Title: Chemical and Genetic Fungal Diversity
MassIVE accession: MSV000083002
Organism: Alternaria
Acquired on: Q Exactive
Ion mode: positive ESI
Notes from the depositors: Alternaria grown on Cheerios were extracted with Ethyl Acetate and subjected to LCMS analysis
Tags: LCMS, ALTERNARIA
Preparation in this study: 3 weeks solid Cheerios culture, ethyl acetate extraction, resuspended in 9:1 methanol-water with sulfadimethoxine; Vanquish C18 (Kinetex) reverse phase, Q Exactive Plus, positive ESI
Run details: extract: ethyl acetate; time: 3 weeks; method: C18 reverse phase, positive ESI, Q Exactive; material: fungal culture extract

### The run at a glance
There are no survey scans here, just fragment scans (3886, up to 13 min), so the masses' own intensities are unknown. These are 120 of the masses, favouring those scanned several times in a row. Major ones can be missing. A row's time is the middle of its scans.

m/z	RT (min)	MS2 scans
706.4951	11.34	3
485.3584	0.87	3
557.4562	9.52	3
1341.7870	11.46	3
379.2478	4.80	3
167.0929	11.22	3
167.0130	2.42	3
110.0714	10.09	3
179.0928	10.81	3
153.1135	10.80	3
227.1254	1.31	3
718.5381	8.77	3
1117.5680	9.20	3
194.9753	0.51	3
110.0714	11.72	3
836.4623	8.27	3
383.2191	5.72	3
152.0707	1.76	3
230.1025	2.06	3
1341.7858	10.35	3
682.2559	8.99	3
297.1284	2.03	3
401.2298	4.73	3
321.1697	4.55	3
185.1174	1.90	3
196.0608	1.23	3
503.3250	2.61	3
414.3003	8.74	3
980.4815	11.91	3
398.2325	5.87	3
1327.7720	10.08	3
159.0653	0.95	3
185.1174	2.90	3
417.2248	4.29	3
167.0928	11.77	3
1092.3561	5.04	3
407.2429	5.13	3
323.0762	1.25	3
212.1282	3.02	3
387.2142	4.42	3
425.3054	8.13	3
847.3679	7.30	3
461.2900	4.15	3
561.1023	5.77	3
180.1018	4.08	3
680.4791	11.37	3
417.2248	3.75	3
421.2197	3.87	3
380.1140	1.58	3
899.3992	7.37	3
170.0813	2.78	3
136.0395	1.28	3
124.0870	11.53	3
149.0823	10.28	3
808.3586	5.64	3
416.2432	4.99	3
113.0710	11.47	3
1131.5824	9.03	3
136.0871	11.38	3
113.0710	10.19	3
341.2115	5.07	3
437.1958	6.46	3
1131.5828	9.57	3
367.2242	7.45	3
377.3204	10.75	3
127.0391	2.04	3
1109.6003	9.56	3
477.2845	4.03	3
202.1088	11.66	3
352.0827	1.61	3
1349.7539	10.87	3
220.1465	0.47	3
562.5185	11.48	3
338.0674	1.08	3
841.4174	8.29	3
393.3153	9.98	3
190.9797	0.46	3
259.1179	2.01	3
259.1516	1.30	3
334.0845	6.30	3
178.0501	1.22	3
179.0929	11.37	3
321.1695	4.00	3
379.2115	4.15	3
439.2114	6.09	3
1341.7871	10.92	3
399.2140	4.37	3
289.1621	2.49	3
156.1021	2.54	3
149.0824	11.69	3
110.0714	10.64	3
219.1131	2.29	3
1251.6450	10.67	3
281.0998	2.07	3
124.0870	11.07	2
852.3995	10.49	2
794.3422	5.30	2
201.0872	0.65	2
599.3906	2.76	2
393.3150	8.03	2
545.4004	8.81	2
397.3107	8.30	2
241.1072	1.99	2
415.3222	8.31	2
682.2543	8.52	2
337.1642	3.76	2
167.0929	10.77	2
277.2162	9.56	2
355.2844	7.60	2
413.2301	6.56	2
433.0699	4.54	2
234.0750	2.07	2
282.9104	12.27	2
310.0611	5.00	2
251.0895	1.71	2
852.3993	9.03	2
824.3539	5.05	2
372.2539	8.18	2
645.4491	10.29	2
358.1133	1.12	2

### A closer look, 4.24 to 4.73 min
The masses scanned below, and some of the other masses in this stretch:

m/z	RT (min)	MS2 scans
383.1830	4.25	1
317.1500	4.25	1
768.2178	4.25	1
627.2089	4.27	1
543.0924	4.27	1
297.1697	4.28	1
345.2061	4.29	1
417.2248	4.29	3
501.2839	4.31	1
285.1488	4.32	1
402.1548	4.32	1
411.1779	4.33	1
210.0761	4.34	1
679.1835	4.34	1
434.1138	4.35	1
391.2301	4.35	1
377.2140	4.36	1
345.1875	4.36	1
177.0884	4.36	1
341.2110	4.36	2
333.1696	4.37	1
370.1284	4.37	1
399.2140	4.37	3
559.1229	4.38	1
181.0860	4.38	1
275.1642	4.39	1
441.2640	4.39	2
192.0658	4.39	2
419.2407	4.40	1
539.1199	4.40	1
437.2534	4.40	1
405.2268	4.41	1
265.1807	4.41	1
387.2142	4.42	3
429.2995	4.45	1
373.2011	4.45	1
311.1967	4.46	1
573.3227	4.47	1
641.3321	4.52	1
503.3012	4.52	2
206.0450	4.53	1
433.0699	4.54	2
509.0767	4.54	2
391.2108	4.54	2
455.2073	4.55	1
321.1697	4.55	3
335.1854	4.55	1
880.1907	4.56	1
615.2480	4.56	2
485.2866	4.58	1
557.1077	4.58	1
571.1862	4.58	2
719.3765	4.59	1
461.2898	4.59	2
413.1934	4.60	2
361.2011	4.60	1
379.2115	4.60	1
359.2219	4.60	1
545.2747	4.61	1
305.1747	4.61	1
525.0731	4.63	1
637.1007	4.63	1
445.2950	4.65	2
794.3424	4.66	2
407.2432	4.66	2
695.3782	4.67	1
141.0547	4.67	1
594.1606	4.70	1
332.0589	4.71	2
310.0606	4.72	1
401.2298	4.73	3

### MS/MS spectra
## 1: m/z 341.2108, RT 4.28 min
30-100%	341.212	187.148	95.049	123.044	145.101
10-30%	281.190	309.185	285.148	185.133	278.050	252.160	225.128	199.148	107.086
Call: The ion is C22H29O3+. Confidence 1.00.
Peak assignments:
95.049: C6H7O+
107.086: C8H11+
123.044: C7H7O2+
145.101: C11H13+
185.133: C14H17+
187.148: C14H19+
199.148: C15H19+
225.128: C16H17O+
281.190: C20H25O+ (loss of C2H4O2)
285.148: C18H21O3+ (loss of C4H8)
309.185: C21H25O2+ (loss of CH4O)
341.212: C22H29O3+ precursor

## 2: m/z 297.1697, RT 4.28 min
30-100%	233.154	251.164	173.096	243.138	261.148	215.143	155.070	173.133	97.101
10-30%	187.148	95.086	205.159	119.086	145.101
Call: Likely formula C16H24O5 ([M+H]+, ion C16H25O5+). Confidence 0.80.
Peak assignments:
95.086: C7H11+
97.101: C7H13+
119.086: C9H11+
145.101: C11H13+
155.070: C8H11O3+
173.133: C13H17+
187.148: C14H19+
205.159: C14H21O+ (loss of C2H4O4)
215.143: C15H19O+
233.154: C15H21O2+ (loss of CH2O2 + H2O)
243.138: C16H19O2+ (loss of 3 H2O)
251.164: C15H23O3+ (loss of CH2O2)
261.148: C16H21O3+ (loss of 2 H2O)

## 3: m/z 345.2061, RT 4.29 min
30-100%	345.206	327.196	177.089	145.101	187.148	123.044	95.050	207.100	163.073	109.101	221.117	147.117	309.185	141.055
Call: The ion is C21H29O4+. Confidence 1.00.
Peak assignments:
109.101: C8H13+
123.044: C7H7O2+
141.055: C7H9O3+
145.101: C11H13+
147.117: C11H15+
187.148: C14H19+
221.117: C13H17O3+
309.185: C21H25O2+ (loss of 2 H2O)
327.196: C21H27O3+ (loss of H2O)
345.206: C21H29O4+ precursor

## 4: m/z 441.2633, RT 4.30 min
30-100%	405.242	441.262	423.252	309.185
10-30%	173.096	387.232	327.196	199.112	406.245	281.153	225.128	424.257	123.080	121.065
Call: The ion is C27H37O5+. Confidence 1.00.
Peak assignments:
121.065: C8H9O+
123.080: C8H11O+
173.096: C12H13O+
199.112: C14H15O+
225.128: C16H17O+
281.153: C19H21O2+
309.185: C21H25O2+
327.196: C21H27O3+
387.232: C27H31O2+ (loss of 3 H2O)
405.242: C27H33O3+ (loss of 2 H2O)
423.252: C27H35O4+ (loss of H2O)
441.262: C27H37O5+ precursor

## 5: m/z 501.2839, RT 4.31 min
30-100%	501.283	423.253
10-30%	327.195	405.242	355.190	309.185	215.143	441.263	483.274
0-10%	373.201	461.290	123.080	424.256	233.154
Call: The ion is C29H41O7+. Confidence 0.95.
Peak assignments:
123.080: C8H11O+
215.143: C15H19O+
233.154: C15H21O2+
309.185: C21H25O2+
327.195: C21H27O3+
355.190: C22H27O4+
373.201: C22H29O5+
405.242: C27H33O3+
423.253: C27H35O4+ (loss of C2H6O3)
441.263: C27H37O5+ (loss of C2H4O2)
483.274: C29H39O6+ (loss of H2O)
501.283: C29H41O7+ precursor

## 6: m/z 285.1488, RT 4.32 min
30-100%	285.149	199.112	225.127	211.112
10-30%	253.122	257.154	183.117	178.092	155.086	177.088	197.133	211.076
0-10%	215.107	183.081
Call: The ion is C18H21O3+. Confidence 0.98.
Peak assignments:
155.086: C12H11+
183.081: C13H11O+
183.117: C14H15+
197.133: C15H17+ (loss of C3H4O3)
199.112: C14H15O+ (loss of C4H6O2)
211.076: C14H11O2+ (loss of C4H10O)
211.112: C15H15O+ (loss of C3H6O2)
215.107: C14H15O2+ (loss of C4H6O)
225.127: C16H17O+ (loss of C2H4O2)
253.122: C17H17O2+ (loss of CH4O)
257.154: C17H21O2+ (loss of CO)
285.149: C18H21O3+ precursor

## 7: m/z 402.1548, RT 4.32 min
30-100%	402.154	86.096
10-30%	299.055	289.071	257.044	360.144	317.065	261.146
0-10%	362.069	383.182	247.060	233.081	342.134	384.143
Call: Best ion formula, uncertain: C21H24NO7+. Confidence 0.59.
Peak assignments:
86.096: C5H12N+
233.081: C13H13O4+
247.060: C13H11O5+
257.044: C14H9O5+
289.071: C15H13O6+
299.055: C16H11O6+
317.065: C16H13O7+ (loss of C5H11N)
342.134: C19H20NO5+ (loss of C2H4O2)
360.144: C19H22NO6+ (loss of C2H2O)
384.143: C21H22NO6+ (loss of H2O)
402.154: C21H24NO7+ precursor

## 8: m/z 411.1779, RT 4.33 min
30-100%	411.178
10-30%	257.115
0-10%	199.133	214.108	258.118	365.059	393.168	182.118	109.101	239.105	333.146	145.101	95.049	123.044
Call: Likely formula C22H28O6 ([M+Na]+, ion C22H28NaO6+). Confidence 0.95.
Peak assignments:
95.049: C6H7O+
109.101: C8H13+
123.044: C7H7O2+
145.101: C11H13+
199.133: C11H19O3+
239.105: C14H16NaO2+
257.115: C14H18NaO3+
333.146: C20H22NaO3+ (loss of C2H6O3)
393.168: C22H26NaO5+ (loss of H2O)
411.178: C22H28NaO6+ precursor

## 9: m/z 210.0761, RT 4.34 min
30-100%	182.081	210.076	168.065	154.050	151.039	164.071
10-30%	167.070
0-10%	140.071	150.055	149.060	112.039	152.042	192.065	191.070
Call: Likely formula C10H11NO4 ([M+H]+, ion C10H12NO4+). Confidence 0.72.
Peak assignments:
112.039: C5H6NO2+ (loss of C5H6O2)
140.071: C7H10NO2+ (loss of C3H2O2)
149.060: C9H9O2+ (loss of CH3NO2)
150.055: C8H8NO2+ (loss of C2H4O2)
151.039: C8H7O3+ (loss of C2H5NO)
154.050: C7H8NO3+ (loss of C3H4O)
164.071: C9H10NO2+ (loss of CH2O2)
167.070: C9H11O3+ (loss of HNCO)
168.065: C8H10NO3+ (loss of C2H2O)
182.081: C9H12NO3+ (loss of CO)
192.065: C10H10NO3+ (loss of H2O)
210.076: C10H12NO4+ precursor

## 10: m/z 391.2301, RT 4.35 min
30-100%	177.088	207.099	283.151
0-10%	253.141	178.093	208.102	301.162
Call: Putatively Hexa(methoxymethyl)melamine (C15H30N6O6, [M+H]+): COCN(COC)c1nc(N(COC)COC)nc(N(COC)COC)n1 A positional isomer or stereoisomer could give the same spectrum.
Peak assignments:
177.088: C7H9N6+
207.099: C8H11N6O+
301.162: C11H21N6O4+ (loss of C4H10O2)

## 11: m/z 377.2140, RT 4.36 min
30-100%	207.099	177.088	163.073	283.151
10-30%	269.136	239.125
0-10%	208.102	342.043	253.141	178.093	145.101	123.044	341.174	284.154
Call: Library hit: n1c(N(CO)COC)nc(N(COC)COC)nc1N(COC)COC; C14H28N6O6; [M+H]+.
Peak assignments:
163.073: C6H7N6+
177.088: C7H9N6+
207.099: C8H11N6O+
283.151: C11H19N6O3+

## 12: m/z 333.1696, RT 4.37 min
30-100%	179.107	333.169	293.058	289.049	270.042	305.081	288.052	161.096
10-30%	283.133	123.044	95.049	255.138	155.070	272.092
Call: The ion is C19H25O5+. Confidence 0.99.
Peak assignments:
95.049: C6H7O+
123.044: C7H7O2+
155.070: C8H11O3+
161.096: C11H13O+
179.107: C11H15O2+
255.138: C17H19O2+ (loss of C2H6O3)
283.133: C18H19O3+
333.169: C19H25O5+ precursor

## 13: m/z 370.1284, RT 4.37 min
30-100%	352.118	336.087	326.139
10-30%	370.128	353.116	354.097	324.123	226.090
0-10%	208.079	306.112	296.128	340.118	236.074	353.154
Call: Best ion formula, uncertain: C20H20NO6+. Confidence 0.65.
Peak assignments:
296.128: C18H18NO3+ (loss of C2H2O3)
306.112: C19H16NO3+ (loss of CH2O2 + H2O)
324.123: C19H18NO4+ (loss of CH2O2)
326.139: C19H20NO4+ (loss of CO2)
336.087: C19H14NO5+
340.118: C19H18NO5+ (loss of CH2O)
352.118: C20H18NO5+ (loss of H2O)
354.097: C19H16NO6+ (loss of CH4)
370.128: C20H20NO6+ precursor

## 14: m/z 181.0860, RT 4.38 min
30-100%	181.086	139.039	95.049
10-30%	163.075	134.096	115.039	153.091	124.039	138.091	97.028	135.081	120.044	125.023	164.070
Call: The ion is C10H13O3+. Confidence 1.00.
Peak assignments:
95.049: C6H7O+ (loss of C4H6O2)
97.028: C5H5O2+ (loss of C5H8O)
115.039: C5H7O3+ (loss of C5H6)
125.023: C6H5O3+ (loss of C4H8)
135.081: C9H11O+ (loss of CH2O2)
139.039: C7H7O3+ (loss of C3H6)
153.091: C9H13O2+ (loss of CO)
163.075: C10H11O2+ (loss of H2O)
181.086: C10H13O3+ precursor

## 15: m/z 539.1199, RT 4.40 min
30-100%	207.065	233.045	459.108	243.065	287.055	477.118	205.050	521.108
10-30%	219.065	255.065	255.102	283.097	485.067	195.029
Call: Formula candidates: C27H23O12+ 0.77; C28H19N4O8+ 0.14. If C27H23O12+: peaks explained: 521.108 C27H21O11+, 477.118 C26H21O9+, 459.108 C26H19O8+, 287.055 C15H11O6+, 283.097 C17H15O4+, 255.102 C16H15O3+, 255.065 C15H11O4+, 243.065 C14H11O4+, 233.045 C12H9O5+, 219.065 C12H11O4+, 207.065 C11H11O4+, 205.050 C11H9O4+, 195.029 C9H7O5+.

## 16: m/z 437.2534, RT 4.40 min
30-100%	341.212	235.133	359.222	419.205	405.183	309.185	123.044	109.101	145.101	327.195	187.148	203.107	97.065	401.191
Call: Likely formula C24H36O7 ([M+H]+, ion C24H37O7+). Confidence 0.92.
Peak assignments:
97.065: C6H9O+
109.101: C8H13+
123.044: C7H7O2+
145.101: C11H13+
187.148: C14H19+
203.107: C13H15O2+
235.133: C14H19O3+
309.185: C21H25O2+
327.195: C21H27O3+
341.212: C22H29O3+
359.222: C22H31O4+ (loss of C2H6O3)

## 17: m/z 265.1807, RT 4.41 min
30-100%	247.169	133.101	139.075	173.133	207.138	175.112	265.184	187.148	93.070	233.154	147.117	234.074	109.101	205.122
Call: Best ion formula, uncertain: C16H25O3+. This scan alone may not settle the call. Confidence 0.86.
Peak assignments:
93.070: C7H9+
109.101: C8H13+
133.101: C10H13+
139.075: C8H11O2+
147.117: C11H15+
173.133: C13H17+ (loss of C3H8O3)
175.112: C12H15O+ (loss of C4H10O2)
187.148: C14H19+ (loss of C2H6O3)
205.122: C13H17O2+ (loss of C3H8O)
207.138: C13H19O2+ (loss of C3H6O)
233.154: C15H21O2+ (loss of CH4O)
247.169: C16H23O2+ (loss of H2O)

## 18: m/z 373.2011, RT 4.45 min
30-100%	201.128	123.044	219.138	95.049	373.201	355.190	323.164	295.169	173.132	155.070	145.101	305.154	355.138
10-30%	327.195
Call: The ion is C22H29O5+. Confidence 1.00. Likely class: Prenol lipids.
Peak assignments:
95.049: C6H7O+
123.044: C7H7O2+
145.101: C11H13+
155.070: C8H11O3+
173.132: C13H17+
201.128: C14H17O+
219.138: C14H19O2+
295.169: C20H23O2+ (loss of C2H6O3)
305.154: C21H21O2+
323.164: C21H23O3+
327.195: C21H27O3+ (loss of CH2O2)
355.190: C22H27O4+ (loss of H2O)
373.201: C22H29O5+ precursor

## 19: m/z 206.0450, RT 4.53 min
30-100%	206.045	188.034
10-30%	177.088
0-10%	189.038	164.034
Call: Best ion formula, uncertain: C10H8NO4+. Confidence 0.66.
Peak assignments:
164.034: C8H6NO3+ (loss of C2H2O)
188.034: C10H6NO3+ (loss of H2O)
206.045: C10H8NO4+ precursor

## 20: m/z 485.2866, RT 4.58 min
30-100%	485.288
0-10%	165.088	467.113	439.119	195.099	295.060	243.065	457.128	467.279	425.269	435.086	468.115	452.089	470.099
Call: Best ion formula, uncertain: C27H42NaO6+. This scan alone may not settle the call.

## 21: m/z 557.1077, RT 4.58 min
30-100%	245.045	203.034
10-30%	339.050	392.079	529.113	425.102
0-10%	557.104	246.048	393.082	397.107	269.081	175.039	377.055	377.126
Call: Likely formula C30H20O11 ([M+H]+, ion C30H21O11+). Confidence 0.83.
Peak assignments:
175.039: C10H7O3+
203.034: C11H7O4+
245.045: C13H9O5+
269.081: C16H13O4+
339.050: C18H11O7+
397.107: C25H17O5+
425.102: C26H17O6+
529.113: C29H21O10+ (loss of CO)
557.104: C30H21O11+ precursor

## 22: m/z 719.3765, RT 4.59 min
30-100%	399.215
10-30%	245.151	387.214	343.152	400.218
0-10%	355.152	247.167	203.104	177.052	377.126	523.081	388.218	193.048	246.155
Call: Best ion formula, uncertain: C40H56NaO10+. Confidence 0.51.
Peak assignments:
203.104: C11H16NaO2+
245.151: C14H22NaO2+
247.167: C14H24NaO2+
343.152: C18H24NaO5+
355.152: C19H24NaO5+
387.214: C21H32NaO5+
399.215: C22H32NaO5+

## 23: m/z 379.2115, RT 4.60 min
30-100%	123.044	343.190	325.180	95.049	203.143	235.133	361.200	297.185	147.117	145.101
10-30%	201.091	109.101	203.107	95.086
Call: Best ion formula, uncertain: C21H31O6+. This scan alone may not settle the call. Confidence 0.83.
Peak assignments:
95.049: C6H7O+
95.086: C7H11+
109.101: C8H13+
123.044: C7H7O2+
145.101: C11H13+
147.117: C11H15+
201.091: C13H13O2+
203.107: C13H15O2+
203.143: C14H19O+
235.133: C14H19O3+
297.185: C20H25O2+
325.180: C21H25O3+ (loss of 3 H2O)
343.190: C21H27O4+ (loss of 2 H2O)
361.200: C21H29O5+ (loss of H2O)

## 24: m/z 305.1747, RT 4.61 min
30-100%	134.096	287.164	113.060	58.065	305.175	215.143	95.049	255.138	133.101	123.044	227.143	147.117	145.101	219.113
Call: The ion is C18H25O4+. Confidence 0.95.
Peak assignments:
95.049: C6H7O+
113.060: C6H9O2+
123.044: C7H7O2+
133.101: C10H13+
145.101: C11H13+
147.117: C11H15+
215.143: C15H19O+ (loss of C3H6O3)
227.143: C16H19O+ (loss of C2H6O3)
255.138: C17H19O2+
287.164: C18H23O3+ (loss of H2O)
305.175: C18H25O4+ precursor

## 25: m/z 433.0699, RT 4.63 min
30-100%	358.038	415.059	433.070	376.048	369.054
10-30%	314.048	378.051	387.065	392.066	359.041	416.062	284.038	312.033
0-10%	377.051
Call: Likely formula C19H16N2O8S ([M+H]+, ion C19H17N2O8S+). This scan alone may not settle the call. Confidence 0.72.
Peak assignments:
284.038: C15H10NO3S+
312.033: C16H10NO4S+
314.048: C16H12NO4S+
358.038: C17H12NO6S+ (loss of C2H5NO2)
369.054: C18H13N2O5S+ (loss of CH2O2 + H2O)
376.048: C17H14NO7S+ (loss of C2H3NO)
387.065: C18H15N2O6S+ (loss of CH2O2)
392.066: C17H16N2O7S+•
415.059: C19H15N2O7S+ (loss of H2O)
433.070: C19H17N2O8S+ precursor

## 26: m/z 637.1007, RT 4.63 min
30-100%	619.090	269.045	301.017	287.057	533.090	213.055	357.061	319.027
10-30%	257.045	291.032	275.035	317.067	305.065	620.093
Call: Best ion formula, uncertain: C31H25O13S+. Confidence 0.77.
Peak assignments:
213.055: C13H9O3+
257.045: C14H9O5+
269.045: C15H9O5+
291.032: C14H11O5S+
301.017: C15H9O5S+
305.065: C15H13O7+
317.067: C16H13O7+
319.027: C15H11O6S+
357.061: C18H13O8+
533.090: C28H21O9S+
619.090: C31H23O12S+ (loss of H2O)

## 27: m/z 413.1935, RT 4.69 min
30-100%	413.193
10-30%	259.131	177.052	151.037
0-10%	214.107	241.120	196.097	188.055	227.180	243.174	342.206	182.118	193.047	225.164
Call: Best ion formula, uncertain: C22H30NaO6+. This scan alone may not settle the call. Confidence 0.90.
Peak assignments:
151.037: C6H8NaO3+
177.052: C8H10NaO3+
193.047: C8H10NaO4+
225.164: C17H21+
227.180: C17H23+
241.120: C14H18NaO2+
243.174: C17H23O+
259.131: C14H20NaO3+
413.193: C22H30NaO6+ precursor

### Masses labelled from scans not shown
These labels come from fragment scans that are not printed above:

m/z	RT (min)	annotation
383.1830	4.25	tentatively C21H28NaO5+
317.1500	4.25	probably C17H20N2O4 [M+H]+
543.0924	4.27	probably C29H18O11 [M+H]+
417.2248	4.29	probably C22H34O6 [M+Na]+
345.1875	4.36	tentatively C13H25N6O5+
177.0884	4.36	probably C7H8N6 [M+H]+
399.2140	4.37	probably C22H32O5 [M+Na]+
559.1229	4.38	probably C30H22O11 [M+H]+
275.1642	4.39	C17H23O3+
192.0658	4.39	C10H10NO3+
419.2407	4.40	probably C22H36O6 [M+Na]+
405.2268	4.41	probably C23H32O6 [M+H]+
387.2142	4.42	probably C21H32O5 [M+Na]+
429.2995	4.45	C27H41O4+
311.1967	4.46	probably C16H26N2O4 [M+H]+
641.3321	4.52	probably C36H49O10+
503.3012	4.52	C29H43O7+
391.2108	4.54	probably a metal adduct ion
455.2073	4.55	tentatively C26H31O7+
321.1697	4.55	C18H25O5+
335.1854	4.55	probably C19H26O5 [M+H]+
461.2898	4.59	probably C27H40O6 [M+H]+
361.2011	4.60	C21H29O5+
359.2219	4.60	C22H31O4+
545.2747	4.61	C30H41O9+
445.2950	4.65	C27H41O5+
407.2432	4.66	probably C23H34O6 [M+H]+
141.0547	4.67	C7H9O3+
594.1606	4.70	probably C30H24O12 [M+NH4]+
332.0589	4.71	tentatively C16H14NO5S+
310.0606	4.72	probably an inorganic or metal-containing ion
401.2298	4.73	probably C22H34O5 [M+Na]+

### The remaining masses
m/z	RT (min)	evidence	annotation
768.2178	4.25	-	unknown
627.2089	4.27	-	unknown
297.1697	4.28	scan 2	probably C16H24O5 [M+H]+
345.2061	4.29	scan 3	C21H29O4+
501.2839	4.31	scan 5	C29H41O7+
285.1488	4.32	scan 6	C18H21O3+
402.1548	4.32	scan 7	tentatively C21H24NO7+
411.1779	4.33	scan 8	probably C22H28O6 [M+Na]+
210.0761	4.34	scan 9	probably C10H11NO4 [M+H]+
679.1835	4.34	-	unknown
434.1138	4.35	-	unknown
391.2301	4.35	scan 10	putatively Hexa(methoxymethyl)melamine, C15H30N6O6 [M+H]+, usually a lab contaminant
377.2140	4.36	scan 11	putatively COCN(CO)c1nc(N(COC)COC)nc(N(COC)COC)n1, C14H28N6O6 [M+H]+, usually a lab contaminant
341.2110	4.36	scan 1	C22H29O3+
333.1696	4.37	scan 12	C19H25O5+
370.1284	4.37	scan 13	tentatively C20H20NO6+
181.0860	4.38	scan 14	C10H13O3+
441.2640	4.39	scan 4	C27H37O5+
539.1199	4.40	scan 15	unknown
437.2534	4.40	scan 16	probably C24H36O7 [M+H]+
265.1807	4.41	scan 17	tentatively C16H25O3+
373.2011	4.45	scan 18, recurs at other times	C22H29O5+ (perhaps background, or a peak's tail)
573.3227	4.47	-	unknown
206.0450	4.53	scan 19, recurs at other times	tentatively C10H8NO4+ (perhaps background, or a peak's tail)
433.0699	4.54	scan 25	probably C19H16N2O8S [M+H]+
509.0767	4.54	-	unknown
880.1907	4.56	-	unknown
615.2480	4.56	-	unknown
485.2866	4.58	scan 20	tentatively C27H42NaO6+
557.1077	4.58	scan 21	probably C30H20O11 [M+H]+
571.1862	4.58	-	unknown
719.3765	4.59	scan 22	tentatively C40H56NaO10+
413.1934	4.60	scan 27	tentatively C22H30NaO6+
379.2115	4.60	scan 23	tentatively C21H31O6+
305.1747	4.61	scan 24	C18H25O4+
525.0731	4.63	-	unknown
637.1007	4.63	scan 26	tentatively C31H25O13S+
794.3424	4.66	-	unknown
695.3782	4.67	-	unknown